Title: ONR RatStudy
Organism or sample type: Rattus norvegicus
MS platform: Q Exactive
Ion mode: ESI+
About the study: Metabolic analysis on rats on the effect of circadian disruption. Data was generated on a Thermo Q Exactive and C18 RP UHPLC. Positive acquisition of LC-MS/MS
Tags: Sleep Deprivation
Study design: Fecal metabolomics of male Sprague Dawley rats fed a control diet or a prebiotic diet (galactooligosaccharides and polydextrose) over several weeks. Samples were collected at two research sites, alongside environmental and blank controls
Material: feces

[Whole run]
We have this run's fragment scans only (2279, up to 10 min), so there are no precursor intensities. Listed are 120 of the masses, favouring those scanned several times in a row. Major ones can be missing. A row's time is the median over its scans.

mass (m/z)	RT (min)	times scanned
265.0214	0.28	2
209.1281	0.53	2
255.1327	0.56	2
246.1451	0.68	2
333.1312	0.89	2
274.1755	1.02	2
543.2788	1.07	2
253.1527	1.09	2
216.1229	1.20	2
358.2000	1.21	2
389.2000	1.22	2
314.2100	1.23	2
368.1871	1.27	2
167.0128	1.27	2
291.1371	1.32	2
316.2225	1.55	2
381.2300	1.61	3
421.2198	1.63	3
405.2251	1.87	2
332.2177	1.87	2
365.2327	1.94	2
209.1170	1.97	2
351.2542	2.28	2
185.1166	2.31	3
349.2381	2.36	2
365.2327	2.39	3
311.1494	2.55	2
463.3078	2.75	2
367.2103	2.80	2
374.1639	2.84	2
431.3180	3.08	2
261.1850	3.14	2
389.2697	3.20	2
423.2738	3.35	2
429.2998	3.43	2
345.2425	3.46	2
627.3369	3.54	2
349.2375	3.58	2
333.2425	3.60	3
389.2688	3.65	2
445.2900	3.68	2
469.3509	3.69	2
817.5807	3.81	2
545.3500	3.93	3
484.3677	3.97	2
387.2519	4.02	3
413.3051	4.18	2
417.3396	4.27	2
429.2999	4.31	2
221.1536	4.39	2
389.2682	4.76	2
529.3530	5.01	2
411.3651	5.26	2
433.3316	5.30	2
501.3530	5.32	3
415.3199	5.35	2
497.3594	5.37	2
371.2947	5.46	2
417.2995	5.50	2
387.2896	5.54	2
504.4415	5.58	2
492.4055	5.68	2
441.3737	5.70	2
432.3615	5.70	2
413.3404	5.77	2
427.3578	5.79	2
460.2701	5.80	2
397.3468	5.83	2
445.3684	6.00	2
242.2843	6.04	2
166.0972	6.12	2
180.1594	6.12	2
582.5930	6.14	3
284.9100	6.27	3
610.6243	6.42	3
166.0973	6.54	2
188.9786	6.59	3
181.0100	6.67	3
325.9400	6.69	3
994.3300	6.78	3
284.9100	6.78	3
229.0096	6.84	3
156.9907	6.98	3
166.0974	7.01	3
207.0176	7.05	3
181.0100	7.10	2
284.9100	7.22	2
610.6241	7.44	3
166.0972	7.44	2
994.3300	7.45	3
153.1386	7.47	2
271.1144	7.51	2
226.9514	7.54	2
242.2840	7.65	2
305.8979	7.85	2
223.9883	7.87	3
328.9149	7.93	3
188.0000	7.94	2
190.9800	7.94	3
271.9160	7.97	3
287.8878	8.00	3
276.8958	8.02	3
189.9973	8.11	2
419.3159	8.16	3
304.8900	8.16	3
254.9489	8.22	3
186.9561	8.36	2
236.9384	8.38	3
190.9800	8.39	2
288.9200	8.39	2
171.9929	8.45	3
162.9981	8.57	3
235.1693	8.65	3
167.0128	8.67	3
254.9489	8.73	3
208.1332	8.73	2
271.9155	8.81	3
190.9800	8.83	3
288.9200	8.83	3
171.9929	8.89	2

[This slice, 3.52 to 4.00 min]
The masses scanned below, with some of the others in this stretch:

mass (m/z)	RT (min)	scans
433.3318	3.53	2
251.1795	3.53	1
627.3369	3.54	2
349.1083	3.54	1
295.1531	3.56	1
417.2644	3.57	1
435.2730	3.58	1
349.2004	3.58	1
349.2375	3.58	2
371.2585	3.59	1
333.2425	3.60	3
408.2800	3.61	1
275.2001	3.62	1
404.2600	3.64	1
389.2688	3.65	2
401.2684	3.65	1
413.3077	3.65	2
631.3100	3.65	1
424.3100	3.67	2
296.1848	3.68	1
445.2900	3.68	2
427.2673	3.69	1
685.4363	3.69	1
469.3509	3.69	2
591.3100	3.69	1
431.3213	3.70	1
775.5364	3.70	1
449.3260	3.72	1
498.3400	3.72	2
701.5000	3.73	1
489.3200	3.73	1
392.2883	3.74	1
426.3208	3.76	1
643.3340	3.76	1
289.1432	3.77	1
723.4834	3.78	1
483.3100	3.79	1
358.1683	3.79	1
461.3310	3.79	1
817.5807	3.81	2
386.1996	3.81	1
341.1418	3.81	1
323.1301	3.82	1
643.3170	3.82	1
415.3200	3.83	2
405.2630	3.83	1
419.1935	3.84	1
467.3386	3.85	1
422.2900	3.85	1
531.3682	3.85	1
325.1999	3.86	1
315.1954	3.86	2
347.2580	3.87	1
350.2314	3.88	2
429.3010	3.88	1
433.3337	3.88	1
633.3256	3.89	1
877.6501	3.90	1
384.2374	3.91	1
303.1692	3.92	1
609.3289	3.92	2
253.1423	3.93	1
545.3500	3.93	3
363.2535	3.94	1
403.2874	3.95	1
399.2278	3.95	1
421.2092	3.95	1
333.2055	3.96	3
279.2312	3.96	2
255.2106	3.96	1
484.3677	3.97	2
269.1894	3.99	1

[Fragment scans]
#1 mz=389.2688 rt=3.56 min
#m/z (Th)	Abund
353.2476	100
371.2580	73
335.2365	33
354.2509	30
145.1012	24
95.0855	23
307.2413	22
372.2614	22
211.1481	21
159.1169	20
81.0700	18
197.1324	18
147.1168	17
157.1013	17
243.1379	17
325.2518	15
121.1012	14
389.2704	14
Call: The ion is C24H37O4+. Confidence 1.00. Class: Steroids and steroid derivatives.
Peak formulas, by exact mass:
- 81.0700 C6H9+
- 95.0855 C7H11+
- 145.1012 C11H13+
- 147.1168 C11H15+
- 157.1013 C12H13+
- 159.1169 C12H15+
- 197.1324 C15H17+ (C9H20O4 lost)
- 211.1481 C16H19+ (C8H18O4 lost)
- 243.1379 C16H19O2+ (C8H18O2 lost)
- 307.2413 C23H31+
- 325.2518 C23H33O+ (CH2O2 + H2O lost)
- 335.2365 C24H31O+ (3 H2O lost)
- 353.2476 C24H33O2+ (2 H2O lost)
- 371.2580 C24H35O3+ (H2O lost)
- 389.2704 C24H37O4+ (precursor)

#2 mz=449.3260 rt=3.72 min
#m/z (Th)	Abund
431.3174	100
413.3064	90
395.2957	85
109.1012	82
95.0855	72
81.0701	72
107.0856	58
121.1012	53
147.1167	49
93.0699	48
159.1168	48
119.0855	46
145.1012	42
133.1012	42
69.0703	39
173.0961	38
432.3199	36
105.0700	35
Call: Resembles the [M+H]+ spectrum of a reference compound (CC(CCC(=O)O)C1CCC2C3CC(=O)C4CC(O)CCC4(C)C3CCC12C, m/z 391.2843); the precursor differs by +C3H6O. (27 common, 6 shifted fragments) Ion C27H45O5+, neutral C27H44O5. The scaffold is a hypothesis.
Peak formulas, by exact mass:
- 69.0703 C5H9+
- 81.0701 C6H9+
- 93.0699 C7H9+
- 95.0855 C7H11+
- 105.0700 C8H9+
- 107.0856 C8H11+
- 109.1012 C8H13+
- 119.0855 C9H11+
- 133.1012 C10H13+
- 145.1012 C11H13+
- 147.1167 C11H15+
- 159.1168 C12H15+
- 395.2957 C27H39O2+ (3 H2O lost)
- 413.3064 C27H41O3+ (2 H2O lost)
- 431.3174 C27H43O4+ (H2O lost)

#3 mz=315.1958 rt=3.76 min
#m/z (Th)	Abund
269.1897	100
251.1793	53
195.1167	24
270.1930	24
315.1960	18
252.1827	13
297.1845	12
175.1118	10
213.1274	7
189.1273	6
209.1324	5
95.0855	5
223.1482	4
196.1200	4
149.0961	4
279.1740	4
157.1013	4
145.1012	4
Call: The ion is C20H27O3+. Confidence 1.00. Class: Prenol lipids.
Peak formulas, by exact mass:
- 95.0855 C7H11+
- 175.1118 C12H15O+ (C8H12O2 lost)
- 189.1273 C13H17O+ (C7H10O2 lost)
- 195.1167 C15H15+ (C5H12O3 lost)
- 209.1324 C16H17+ (C4H10O3 lost)
- 213.1274 C15H17O+ (C5H10O2 lost)
- 223.1482 C17H19+ (C3H8O3 lost)
- 251.1793 C19H23+ (CH2O2 + H2O lost)
- 269.1897 C19H25O+ (CH2O2 lost)
- 297.1845 C20H25O2+ (H2O lost)
- 315.1960 C20H27O3+ (precursor)

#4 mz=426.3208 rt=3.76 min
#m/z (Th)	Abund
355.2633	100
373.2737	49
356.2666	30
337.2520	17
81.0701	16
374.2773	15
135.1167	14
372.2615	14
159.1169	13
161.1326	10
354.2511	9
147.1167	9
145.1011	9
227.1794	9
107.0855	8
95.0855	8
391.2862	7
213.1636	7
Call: cholic acid, CC(CCC(=O)O)C1CCC2C3C(O)CC4CC(O)CCC4(C)C3CC(O)C12C or a close isomer (C24H40O5, [M+NH4]+). Confidence 0.98. Class: Steroids and steroid derivatives.
Structure candidates for C24H40O5 [M+NH4]+, most likely first:
- cholic acid, CC(CCC(=O)O)C1CCC2C3C(O)CC4CC(O)CCC4(C)C3CC(O)C12C 45%
- Muricholic acid, CC(CCC(=O)O)C1CCC2C3C(O)C(O)C4CC(O)CCC4(C)C3CCC12C 10%
- CC(CCC(=O)O)C1C(O)CC2C3C(O)CC4CCCCC4(C)C3CC(O)C21C 7%
- CC(CCC(=O)O)C1CC(O)C2C3CCC4CC(O)CCC4(C)C3C(O)CC12C 5%
- 1,3,12-Trihydroxycholan-24-oic acid, CC(CCC(=O)O)C1CCC2C3CCC4CC(O)CC(O)C4(C)C3CC(O)C12C 4%
- other 29%
Peak formulas, by exact mass:
- 81.0701 C6H9+
- 95.0855 C7H11+
- 107.0855 C8H11+
- 135.1167 C10H15+
- 145.1011 C11H13+
- 147.1167 C11H15+
- 159.1169 C12H15+
- 161.1326 C12H17+
- 213.1636 C16H21+
- 227.1794 C17H23+
- 337.2520 C24H33O+
- 355.2633 C24H35O2+
- 373.2737 C24H37O3+ (2 H2O + NH3 lost)
- 391.2862 C24H39O4+ (H2O + NH3 lost)

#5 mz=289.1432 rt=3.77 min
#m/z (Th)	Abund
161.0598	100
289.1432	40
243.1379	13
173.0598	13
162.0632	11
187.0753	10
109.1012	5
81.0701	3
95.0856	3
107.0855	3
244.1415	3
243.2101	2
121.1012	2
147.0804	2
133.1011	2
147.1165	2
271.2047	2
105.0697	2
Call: [M+H]+ of C17H20O4; best candidate, uncertain: CC1(C(=O)O)CCCC2(C)c3ccc(O)cc3C(=O)CC12. Confidence 0.64. Class: Prenol lipids.
Structure candidates for C17H20O4 [M+H]+, most likely first:
- CC1(C(=O)O)CCCC2(C)c3ccc(O)cc3C(=O)CC12 64%
- CC1(C(=O)O)CCCC2(C)c3cc(O)ccc3C(=O)CC12 (in silico) 3%
- other 33%
Peak formulas, by exact mass:
- 109.1012 C8H13+ (C9H8O4 lost)
- 161.0598 C10H9O2+ (C7H12O2 lost)
- 173.0598 C11H9O2+ (C6H12O2 lost)
- 187.0753 C12H11O2+ (C5H10O2 lost)
- 243.1379 C16H19O2+ (CH2O2 lost)
- 289.1432 C17H21O4+ (precursor)

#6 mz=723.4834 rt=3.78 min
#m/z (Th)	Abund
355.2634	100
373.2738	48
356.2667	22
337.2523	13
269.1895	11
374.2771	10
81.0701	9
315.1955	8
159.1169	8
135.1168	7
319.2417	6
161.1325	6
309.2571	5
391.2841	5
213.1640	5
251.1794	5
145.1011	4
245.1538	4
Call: Tentative composition C42H68NaO8+. This ion alone may not settle the call. Confidence 0.60.
Peak formulas, by exact mass:
- 81.0701 C6H9+
- 135.1168 C10H15+
- 145.1011 C11H13+
- 159.1169 C12H15+
- 161.1325 C12H17+
- 213.1640 C16H21+
- 245.1538 C16H21O2+
- 251.1794 C19H23+

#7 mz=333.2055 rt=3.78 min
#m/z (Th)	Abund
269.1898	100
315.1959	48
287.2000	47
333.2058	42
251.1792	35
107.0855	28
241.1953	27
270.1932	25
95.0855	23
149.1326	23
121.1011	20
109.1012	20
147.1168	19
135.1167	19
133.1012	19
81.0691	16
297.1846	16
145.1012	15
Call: C20H29O4+; most likely C20H28O4 as [M+H]+. No structure assigned. Confidence 0.92.
Peak formulas, by exact mass:
- 81.0691 C6H9+
- 95.0855 C7H11+
- 107.0855 C8H11+
- 109.1012 C8H13+
- 133.1012 C10H13+
- 135.1167 C10H15+ (C10H14O4 lost)
- 145.1012 C11H13+ (C9H16O4 lost)
- 147.1168 C11H15+ (C9H14O4 lost)
- 149.1326 C11H17+ (C9H12O4 lost)
- 241.1953 C18H25+ (C2H4O4 lost)
- 251.1792 C19H23+
- 269.1898 C19H25O+ (CH2O2 + H2O lost)
- 287.2000 C19H27O2+ (CH2O2 lost)
- 297.1846 C20H25O2+ (2 H2O lost)
- 315.1959 C20H27O3+ (H2O lost)
- 333.2058 C20H29O4+ (precursor)

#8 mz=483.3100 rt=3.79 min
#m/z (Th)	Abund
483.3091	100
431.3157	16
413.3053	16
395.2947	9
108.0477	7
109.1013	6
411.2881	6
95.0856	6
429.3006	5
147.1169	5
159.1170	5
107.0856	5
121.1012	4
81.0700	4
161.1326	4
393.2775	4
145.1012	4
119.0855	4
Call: Tentative composition C28H44NaO5+. Confidence 0.59.
Peak formulas, by exact mass:
- 81.0700 C6H9+
- 95.0856 C7H11+
- 107.0856 C8H11+
- 109.1013 C8H13+
- 119.0855 C9H11+
- 145.1012 C11H13+
- 147.1169 C11H15+
- 159.1170 C12H15+
- 161.1326 C12H17+
- 483.3091 C28H44NaO5+ (precursor)

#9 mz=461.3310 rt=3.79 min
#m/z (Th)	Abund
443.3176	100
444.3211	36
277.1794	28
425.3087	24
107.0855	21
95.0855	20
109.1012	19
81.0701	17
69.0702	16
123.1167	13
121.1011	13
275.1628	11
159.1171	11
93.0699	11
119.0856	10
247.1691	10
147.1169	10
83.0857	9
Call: Losses from the precursor: 2 H2O to 425.3087. Small ions: 159.1171 C12H15+, 147.1169 C11H15+, 123.1167 C9H15+, 119.0856 C9H11+, 109.1012 C8H13+, 107.0855 C8H11+, 95.0855 C7H11+, 93.0699 C7H9+, 83.0857 C6H11+, 81.0701 C6H9+, 69.0702 C5H9+.

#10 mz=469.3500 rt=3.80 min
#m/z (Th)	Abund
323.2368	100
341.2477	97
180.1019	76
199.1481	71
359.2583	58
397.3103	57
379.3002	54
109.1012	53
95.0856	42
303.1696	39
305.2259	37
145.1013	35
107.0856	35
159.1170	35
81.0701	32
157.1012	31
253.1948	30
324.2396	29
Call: C27H49O6+; most likely C27H48O6 as [M+H]+. No structure assigned. Confidence 0.82. Class: Steroids and steroid derivatives. This scan alone may not settle the call.
Peak formulas, by exact mass:
- 81.0701 C6H9+
- 95.0856 C7H11+
- 107.0856 C8H11+
- 109.1012 C8H13+
- 145.1013 C11H13+
- 157.1012 C12H13+
- 159.1170 C12H15+
- 199.1481 C15H19+
- 253.1948 C19H25+
- 379.3002 C27H39O+
- 397.3103 C27H41O2+

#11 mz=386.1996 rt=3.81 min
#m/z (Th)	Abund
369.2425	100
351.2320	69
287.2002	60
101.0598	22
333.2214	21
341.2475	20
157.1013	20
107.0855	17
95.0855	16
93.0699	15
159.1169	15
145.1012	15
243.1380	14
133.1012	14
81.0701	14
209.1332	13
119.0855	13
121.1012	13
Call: Small ions: 159.1169 C12H15+, 157.1013 C12H13+, 145.1012 C11H13+, 133.1012 C10H13+, 119.0855 C9H11+, 107.0855 C8H11+, 95.0855 C7H11+, 93.0699 C7H9+, 81.0701 C6H9+.

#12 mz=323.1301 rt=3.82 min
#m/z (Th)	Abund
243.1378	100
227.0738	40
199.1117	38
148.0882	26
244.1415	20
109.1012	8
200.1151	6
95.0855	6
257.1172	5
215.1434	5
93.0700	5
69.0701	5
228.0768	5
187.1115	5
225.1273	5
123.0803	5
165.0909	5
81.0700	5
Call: Tentative formulas, best first: C17H23O4S+ 0.16. Small ions: 109.1012 C8H13+, 95.0855 C7H11+, 93.0700 C7H9+, 69.0701 C5H9+.

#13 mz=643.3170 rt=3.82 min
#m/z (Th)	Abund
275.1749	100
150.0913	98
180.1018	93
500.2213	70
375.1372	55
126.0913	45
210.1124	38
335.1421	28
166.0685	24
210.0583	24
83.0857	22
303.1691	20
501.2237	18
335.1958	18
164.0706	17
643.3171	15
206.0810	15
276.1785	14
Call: C33H47N4O7S+; most likely C33H46N4O7S as [M+H]+. No structure assigned. Confidence 0.75.
Peak formulas, by exact mass:
- 83.0857 C6H11+
- 126.0913 C7H12NO+
- 150.0913 C9H12NO+
- 164.0706 C9H10NO2+
- 166.0685 C9H12NS+
- 180.1018 C10H14NO2+
- 206.0810 C11H12NO3+
- 210.0583 C10H12NO2S+
- 210.1124 C11H16NO3+
- 275.1749 C16H23N2O2+
- 303.1691 C17H23N2O3+
- 335.1958 C18H27N2O4+
- 375.1372 C19H23N2O4S+
- 500.2213 C26H34N3O5S+ (C7H13NO2 lost)
- 643.3171 C33H47N4O7S+ (precursor)

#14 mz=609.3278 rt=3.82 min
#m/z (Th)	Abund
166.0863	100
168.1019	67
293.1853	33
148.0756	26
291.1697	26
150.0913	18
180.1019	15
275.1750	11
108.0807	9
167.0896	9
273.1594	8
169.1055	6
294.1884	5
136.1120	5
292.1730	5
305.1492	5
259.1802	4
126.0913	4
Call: The ion is C33H45N4O7+. Confidence 0.96. Class: Tetrapyrroles and derivatives.
Peak formulas, by exact mass:
- 108.0807 C7H10N+
- 136.1120 C9H14N+
- 148.0756 C9H10NO+
- 150.0913 C9H12NO+
- 166.0863 C9H12NO2+
- 168.1019 C9H14NO2+
- 180.1019 C10H14NO2+
- 259.1802 C16H23N2O+
- 273.1594 C16H21N2O2+
- 275.1750 C16H23N2O2+
- 291.1697 C16H23N2O3+
- 293.1853 C16H25N2O3+
- 305.1492 C16H21N2O4+

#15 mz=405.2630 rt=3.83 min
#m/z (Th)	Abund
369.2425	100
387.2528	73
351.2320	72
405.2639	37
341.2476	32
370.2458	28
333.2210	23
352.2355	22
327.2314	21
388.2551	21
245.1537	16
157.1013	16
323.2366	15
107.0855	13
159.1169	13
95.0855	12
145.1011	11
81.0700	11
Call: The ion is C24H37O5+. Confidence 1.00. Class: Steroids and steroid derivatives.
Peak formulas, by exact mass:
- 81.0700 C6H9+
- 95.0855 C7H11+
- 107.0855 C8H11+
- 145.1011 C11H13+
- 157.1013 C12H13+
- 159.1169 C12H15+
- 245.1537 C16H21O2+ (C8H16O3 lost)
- 323.2366 C23H31O+
- 327.2314 C22H31O2+ (C2H6O3 lost)
- 333.2210 C24H29O+
- 341.2476 C23H33O2+ (CH2O2 + H2O lost)
- 351.2320 C24H31O2+ (3 H2O lost)
- 369.2425 C24H33O3+ (2 H2O lost)
- 387.2528 C24H35O4+ (H2O lost)
- 405.2639 C24H37O5+ (precursor)

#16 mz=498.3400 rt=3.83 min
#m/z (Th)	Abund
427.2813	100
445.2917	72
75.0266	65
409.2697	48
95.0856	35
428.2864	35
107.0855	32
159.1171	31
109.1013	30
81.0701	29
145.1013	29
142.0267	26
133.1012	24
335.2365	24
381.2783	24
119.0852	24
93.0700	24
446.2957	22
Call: Tentative composition C27H48NO7+. This ion alone may not settle the call. Confidence 0.86.
Peak formulas, by exact mass:
- 81.0701 C6H9+
- 93.0700 C7H9+
- 95.0856 C7H11+
- 107.0855 C8H11+
- 109.1013 C8H13+
- 119.0852 C9H11+
- 133.1012 C10H13+
- 142.0267 C6H6O4+•
- 145.1013 C11H13+
- 159.1171 C12H15+
- 335.2365 C24H31O+
- 381.2783 C26H37O2+
- 427.2813 C27H39O4+
- 445.2917 C27H41O5+ (2 H2O + NH3 lost)

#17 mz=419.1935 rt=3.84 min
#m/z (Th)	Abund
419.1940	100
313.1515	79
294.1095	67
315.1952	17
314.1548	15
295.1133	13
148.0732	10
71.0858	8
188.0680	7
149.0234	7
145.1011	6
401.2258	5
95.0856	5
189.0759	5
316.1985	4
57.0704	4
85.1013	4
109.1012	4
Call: Small ions: 145.1011 C11H13+, 109.1012 C8H13+, 95.0856 C7H11+, 85.1013 C6H13+, 71.0858 C5H11+, 57.0704 C4H9+.

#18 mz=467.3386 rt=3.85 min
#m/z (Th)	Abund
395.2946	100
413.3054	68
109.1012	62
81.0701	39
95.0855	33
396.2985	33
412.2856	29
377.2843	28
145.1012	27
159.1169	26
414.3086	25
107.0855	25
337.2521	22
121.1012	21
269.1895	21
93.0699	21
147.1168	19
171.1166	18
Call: C27H47O6+; most likely C27H46O6 as [M+H]+. No structure assigned. Confidence 0.87. Class: Steroids and steroid derivatives. This scan alone may not settle the call.
Peak formulas, by exact mass:
- 81.0701 C6H9+
- 93.0699 C7H9+
- 95.0855 C7H11+
- 107.0855 C8H11+
- 109.1012 C8H13+
- 145.1012 C11H13+
- 147.1168 C11H15+
- 159.1169 C12H15+
- 171.1166 C13H15+
- 337.2521 C24H33O+
- 377.2843 C27H37O+
- 395.2946 C27H39O2+
- 413.3054 C27H41O3+ (3 H2O lost)

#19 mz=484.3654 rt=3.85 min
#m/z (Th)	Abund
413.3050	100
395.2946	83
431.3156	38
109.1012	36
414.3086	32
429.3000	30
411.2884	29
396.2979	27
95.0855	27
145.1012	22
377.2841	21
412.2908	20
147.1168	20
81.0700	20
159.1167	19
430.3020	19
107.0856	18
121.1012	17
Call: C27H50NO6+; most likely C27H46O6 as [M+NH4]+. No structure assigned. Confidence 0.88. Class: Steroids and steroid derivatives. This scan alone may not settle the call.
Peak formulas, by exact mass:
- 81.0700 C6H9+
- 95.0855 C7H11+
- 107.0856 C8H11+
- 109.1012 C8H13+
- 145.1012 C11H13+
- 147.1168 C11H15+
- 159.1167 C12H15+
- 395.2946 C27H39O2+
- 413.3050 C27H41O3+
- 431.3156 C27H43O4+ (2 H2O + NH3 lost)

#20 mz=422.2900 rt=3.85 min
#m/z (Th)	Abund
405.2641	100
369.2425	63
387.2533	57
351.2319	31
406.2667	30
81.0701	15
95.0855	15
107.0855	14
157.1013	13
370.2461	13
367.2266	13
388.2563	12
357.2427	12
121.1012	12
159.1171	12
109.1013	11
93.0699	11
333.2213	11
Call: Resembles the [M+NH4]+ spectrum of Dehydrocholic acid (CC(CCC(=O)O)C1CCC2C3C(=O)CC4CC(=O)CCC4(C)C3CC(=O)C12C, m/z 420.2744); the precursor differs by +H2. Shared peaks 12, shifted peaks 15. That gives C24H36O5 ([M+NH4]+). Treat the relationship as a lead only.
Peak formulas, by exact mass:
- 81.0701 C6H9+
- 93.0699 C7H9+
- 95.0855 C7H11+
- 107.0855 C8H11+
- 109.1013 C8H13+
- 157.1013 C12H13+
- 159.1171 C12H15+
- 333.2213 C24H29O+
- 351.2319 C24H31O2+
- 369.2425 C24H33O3+ (2 H2O + NH3 lost)
- 387.2533 C24H35O4+ (H2O + NH3 lost)
- 405.2641 C24H37O5+ (NH3 lost)

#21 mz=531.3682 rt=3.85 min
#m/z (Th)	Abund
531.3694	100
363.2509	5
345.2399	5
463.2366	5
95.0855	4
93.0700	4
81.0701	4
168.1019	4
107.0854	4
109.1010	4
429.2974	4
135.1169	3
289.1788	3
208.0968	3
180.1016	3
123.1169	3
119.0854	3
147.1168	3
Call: Small ions: 147.1168 C11H15+, 135.1169 C10H15+, 123.1169 C9H15+, 119.0854 C9H11+, 109.1010 C8H13+, 107.0854 C8H11+, 95.0855 C7H11+, 93.0700 C7H9+, 81.0701 C6H9+.

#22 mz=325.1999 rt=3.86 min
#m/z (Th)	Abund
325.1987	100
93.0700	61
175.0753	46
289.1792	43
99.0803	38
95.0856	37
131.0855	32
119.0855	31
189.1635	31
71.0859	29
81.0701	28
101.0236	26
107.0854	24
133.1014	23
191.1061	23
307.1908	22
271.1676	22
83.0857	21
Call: Tentative composition C18H29O5+. Confidence 0.83.
Peak formulas, by exact mass:
- 71.0859 C5H11+
- 81.0701 C6H9+
- 83.0857 C6H11+
- 93.0700 C7H9+
- 95.0856 C7H11+
- 99.0803 C6H11O+
- 101.0236 C4H5O3+
- 107.0854 C8H11+
- 119.0855 C9H11+
- 131.0855 C10H11+ (C8H18O5 lost)
- 133.1014 C10H13+ (C8H16O5 lost)
- 175.0753 C11H11O2+
- 189.1635 C14H21+ (C4H8O5 lost)
- 191.1061 C12H15O2+ (C6H14O3 lost)
- 271.1676 C18H23O2+ (3 H2O lost)
- 289.1792 C18H25O3+ (2 H2O lost)
- 307.1908 C18H27O4+ (H2O lost)
- 325.1987 C18H29O5+ (precursor)

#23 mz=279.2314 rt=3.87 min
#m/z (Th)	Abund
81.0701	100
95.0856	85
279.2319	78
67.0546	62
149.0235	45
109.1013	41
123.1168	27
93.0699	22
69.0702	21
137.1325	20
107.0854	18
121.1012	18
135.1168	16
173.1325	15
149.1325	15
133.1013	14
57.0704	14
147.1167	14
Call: The ion is C18H31O2+. Confidence 1.00. Class: Fatty Acyls.
Peak formulas, by exact mass:
- 57.0704 C4H9+
- 67.0546 C5H7+
- 69.0702 C5H9+
- 81.0701 C6H9+ (C12H22O2 lost)
- 93.0699 C7H9+ (C11H22O2 lost)
- 95.0856 C7H11+ (C11H20O2 lost)
- 107.0854 C8H11+ (C10H20O2 lost)
- 109.1013 C8H13+ (C10H18O2 lost)
- 123.1168 C9H15+ (C9H16O2 lost)
- 133.1013 C10H13+ (C8H18O2 lost)
- 135.1168 C10H15+ (C8H16O2 lost)
- 137.1325 C10H17+ (C8H14O2 lost)
- 147.1167 C11H15+ (C7H16O2 lost)
- 149.1325 C11H17+ (C7H14O2 lost)
- 279.2319 C18H31O2+ (precursor)

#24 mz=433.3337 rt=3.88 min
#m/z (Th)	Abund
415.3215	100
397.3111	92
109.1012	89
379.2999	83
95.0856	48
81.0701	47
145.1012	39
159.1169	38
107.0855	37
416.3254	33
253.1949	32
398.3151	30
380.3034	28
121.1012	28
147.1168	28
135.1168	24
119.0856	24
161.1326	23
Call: The ion is C27H45O4+. Confidence 1.00. Class: Steroids and steroid derivatives.
Peak formulas, by exact mass:
- 81.0701 C6H9+
- 95.0856 C7H11+
- 107.0855 C8H11+
- 109.1012 C8H13+
- 119.0856 C9H11+
- 135.1168 C10H15+
- 145.1012 C11H13+
- 147.1168 C11H15+
- 159.1169 C12H15+
- 161.1326 C12H17+
- 379.2999 C27H39O+ (3 H2O lost)
- 397.3111 C27H41O2+ (2 H2O lost)
- 415.3215 C27H43O3+ (H2O lost)

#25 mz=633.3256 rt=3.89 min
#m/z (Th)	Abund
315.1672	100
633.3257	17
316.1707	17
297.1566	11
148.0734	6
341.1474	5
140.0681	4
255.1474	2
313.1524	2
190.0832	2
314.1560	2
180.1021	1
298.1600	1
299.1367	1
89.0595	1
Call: Tentative composition C33H46N4NaO7+. This ion alone may not settle the call. Confidence 0.70.
Peak formulas, by exact mass:
- 148.0734 C7H11NNaO+
- 633.3257 C33H46N4NaO7+ (precursor)

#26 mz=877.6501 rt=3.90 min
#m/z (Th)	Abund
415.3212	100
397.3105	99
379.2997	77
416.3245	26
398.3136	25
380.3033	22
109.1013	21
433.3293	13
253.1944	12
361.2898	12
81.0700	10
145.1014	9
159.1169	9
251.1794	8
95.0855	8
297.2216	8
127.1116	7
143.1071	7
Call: Small ions: 159.1169 C12H15+, 145.1014 C11H13+, 109.1013 C8H13+, 95.0855 C7H11+, 81.0700 C6H9+.

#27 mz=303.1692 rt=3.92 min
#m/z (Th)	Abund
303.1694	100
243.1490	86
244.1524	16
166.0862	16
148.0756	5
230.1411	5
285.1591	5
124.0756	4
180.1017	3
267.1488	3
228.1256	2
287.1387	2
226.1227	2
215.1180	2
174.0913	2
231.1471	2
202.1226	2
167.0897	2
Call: Tentatively CCC1=C(C)C(=O)NC1=Cc1[nH]c(C)c(CCC(=O)O)c1C or a related isomer (C17H22N2O3, [M+H]+). Confidence 0.52. Class: Tetrapyrroles and derivatives.
Structure candidates for C17H22N2O3 [M+H]+, most likely first:
- CCC1=C(C)C(=O)NC1=Cc1[nH]c(C)c(CCC(=O)O)c1C 29%
- CCC1=C(CC)C(=Cc2[nH]cc(CCC(=O)O)c2C)NC1=O 5%
- CCC1=C(C)C(=O)NC1=Cc1cc(C)c(CCCC(=O)O)[nH]1 4%
- other 62%
Peak formulas, by exact mass:
- 124.0756 C7H10NO+ (C10H13NO2 lost)
- 148.0756 C9H10NO+ (C8H13NO2 lost)
- 166.0862 C9H12NO2+ (C8H11NO lost)
- 243.1490 C15H19N2O+ (C2H4O2 lost)
- 285.1591 C17H21N2O2+ (H2O lost)
- 303.1694 C17H23N2O3+ (precursor)

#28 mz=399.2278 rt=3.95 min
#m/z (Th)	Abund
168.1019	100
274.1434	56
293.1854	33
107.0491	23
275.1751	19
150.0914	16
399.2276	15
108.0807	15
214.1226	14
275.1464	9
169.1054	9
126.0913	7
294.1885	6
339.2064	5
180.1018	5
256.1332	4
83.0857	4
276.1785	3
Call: C23H31N2O4+; most likely C23H30N2O4 as [M+H]+. No structure assigned. Confidence 0.84.
Peak formulas, by exact mass:
- 83.0857 C6H11+
- 107.0491 C7H7O+
- 108.0807 C7H10N+
- 126.0913 C7H12NO+
- 150.0914 C9H12NO+
- 168.1019 C9H14NO2+
- 180.1018 C10H14NO2+
- 214.1226 C14H16NO+ (C9H15NO3 lost)
- 256.1332 C16H18NO2+ (C7H13NO2 lost)
- 274.1434 C16H20NO3+ (C7H11NO lost)
- 275.1751 C16H23N2O2+ (C7H8O2 lost)
- 293.1854 C16H25N2O3+ (C7H6O lost)
- 339.2064 C21H27N2O2+ (C2H4O2 lost)
- 399.2276 C23H31N2O4+ (precursor)

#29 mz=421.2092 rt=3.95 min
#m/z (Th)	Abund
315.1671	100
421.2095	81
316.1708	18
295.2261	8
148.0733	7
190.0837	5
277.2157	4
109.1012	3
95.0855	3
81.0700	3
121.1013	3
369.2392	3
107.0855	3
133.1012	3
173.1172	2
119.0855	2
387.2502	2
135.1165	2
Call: Comes out with scan 28, and together they fit one molecule, C23H30N2O4, as [M+H]+ there and [M+Na]+ here. So this ion is probably C23H30N2NaO4+.
Peak formulas, by exact mass:
- 148.0733 C7H11NNaO+
- 190.0837 C9H13NNaO2+
- 315.1671 C16H24N2NaO3+ (C7H6O lost)
- 421.2095 C23H30N2NaO4+ (precursor)

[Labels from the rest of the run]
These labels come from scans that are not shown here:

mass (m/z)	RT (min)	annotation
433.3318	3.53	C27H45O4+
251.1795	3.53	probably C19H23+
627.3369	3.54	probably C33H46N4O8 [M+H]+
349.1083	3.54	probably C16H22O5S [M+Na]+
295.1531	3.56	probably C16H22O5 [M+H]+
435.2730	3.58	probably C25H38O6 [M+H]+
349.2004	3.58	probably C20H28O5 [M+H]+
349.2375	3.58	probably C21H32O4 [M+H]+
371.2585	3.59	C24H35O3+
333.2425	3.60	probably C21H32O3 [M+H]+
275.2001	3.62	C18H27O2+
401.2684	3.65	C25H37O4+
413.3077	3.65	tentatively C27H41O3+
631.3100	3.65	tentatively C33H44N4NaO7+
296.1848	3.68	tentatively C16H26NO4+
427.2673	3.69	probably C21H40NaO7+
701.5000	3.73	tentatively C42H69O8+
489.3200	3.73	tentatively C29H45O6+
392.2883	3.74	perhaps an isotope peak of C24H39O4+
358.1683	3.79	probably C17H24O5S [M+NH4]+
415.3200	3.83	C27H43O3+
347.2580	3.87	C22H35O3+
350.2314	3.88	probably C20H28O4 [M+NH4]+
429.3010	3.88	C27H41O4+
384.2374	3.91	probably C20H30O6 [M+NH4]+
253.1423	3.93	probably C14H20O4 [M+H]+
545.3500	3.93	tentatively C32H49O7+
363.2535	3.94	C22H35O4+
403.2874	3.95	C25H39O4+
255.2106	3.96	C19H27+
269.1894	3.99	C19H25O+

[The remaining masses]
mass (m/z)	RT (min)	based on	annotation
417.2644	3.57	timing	probably [M+H-H2O]+ of the molecule that gives 435.2730 (C25H38O6)
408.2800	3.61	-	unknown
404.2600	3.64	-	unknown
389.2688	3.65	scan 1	C24H37O4+
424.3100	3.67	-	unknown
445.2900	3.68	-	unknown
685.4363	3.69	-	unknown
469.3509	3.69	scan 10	probably C27H48O6 [M+H]+
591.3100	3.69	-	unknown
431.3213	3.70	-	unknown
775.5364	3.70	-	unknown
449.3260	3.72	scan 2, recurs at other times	probably C27H44O5 [M+H]+ (perhaps background, or a peak's tail)
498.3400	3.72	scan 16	tentatively C27H48NO7+
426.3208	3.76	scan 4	cholic acid or an isomer, C24H40O5 [M+NH4]+
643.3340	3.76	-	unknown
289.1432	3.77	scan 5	tentatively CC1(C(=O)O)CCCC2(C)c3ccc(O)cc3C(=O)CC12, C17H20O4 [M+H]+
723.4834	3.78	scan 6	tentatively C42H68NaO8+
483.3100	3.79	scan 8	tentatively C28H44NaO5+
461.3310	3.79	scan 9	unknown
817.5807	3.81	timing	probably [2M+H]+ of the molecule that gives 426.3208 (cholic acid or an isomer)
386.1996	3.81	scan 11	unknown
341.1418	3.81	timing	probably [M+H]+ of the molecule that gives 358.1683 (C17H24O5S)
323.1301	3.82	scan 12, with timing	probably [M+H-H2O]+ of the molecule that gives 358.1683 (C17H24O5S)
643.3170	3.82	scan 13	probably C33H46N4O7S [M+H]+
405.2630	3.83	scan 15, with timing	probably [M+H]+ of the molecule that gives 422.2900 (C24H36O5)
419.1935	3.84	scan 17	unknown
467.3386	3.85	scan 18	probably C27H46O6 [M+H]+
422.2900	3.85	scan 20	probably C24H36O5 [M+NH4]+
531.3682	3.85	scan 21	unknown
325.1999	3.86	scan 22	tentatively C18H29O5+
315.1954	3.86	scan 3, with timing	probably [M+H-H2O]+ of the molecule that gives 350.2314 (C20H28O4)
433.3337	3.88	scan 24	C27H45O4+
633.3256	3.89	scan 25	tentatively C33H46N4NaO7+
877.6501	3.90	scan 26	unknown
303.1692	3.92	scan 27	tentatively CCC1=C(C)C(=O)NC1=Cc1[nH]c(C)c(CCC(=O)O)c1C or an isomer, C17H22N2O3 [M+H]+
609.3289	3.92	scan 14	C33H45N4O7+
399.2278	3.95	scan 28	probably C23H30N2O4 [M+H]+
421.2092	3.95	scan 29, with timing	probably [M+Na]+ of the molecule that gives 399.2278 (C23H30N2O4)
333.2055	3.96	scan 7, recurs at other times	probably C20H28O4 [M+H]+ (perhaps background, or a peak's tail)
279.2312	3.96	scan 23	C18H31O2+
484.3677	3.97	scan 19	probably C27H46O6 [M+NH4]+

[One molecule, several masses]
- At 3.58 min, 2 masses probably come from one molecule, C25H38O6: 435.2730 [M+H]+ and 417.2644 [M+H-H2O]+.
- At 3.76 min, 2 masses probably come from one molecule, cholic acid or an isomer (C24H40O5): 426.3208 [M+NH4]+ and 817.5807 [2M+H]+.
- At 3.79 min, 3 masses probably come from one molecule, C17H24O5S: 358.1683 [M+NH4]+, 341.1418 [M+H]+ and 323.1301 [M+H-H2O]+.
- At 3.85 min, 2 masses probably come from one molecule, C24H36O5: 422.2900 [M+NH4]+ and 405.2630 [M+H]+.
- At 3.88 min, 2 masses probably come from one molecule, C20H28O4: 350.2314 [M+NH4]+ and 315.1954 [M+H-H2O]+.
- At 3.95 min, 2 masses probably come from one molecule, C23H30N2O4: 399.2278 [M+H]+ and 421.2092 [M+Na]+.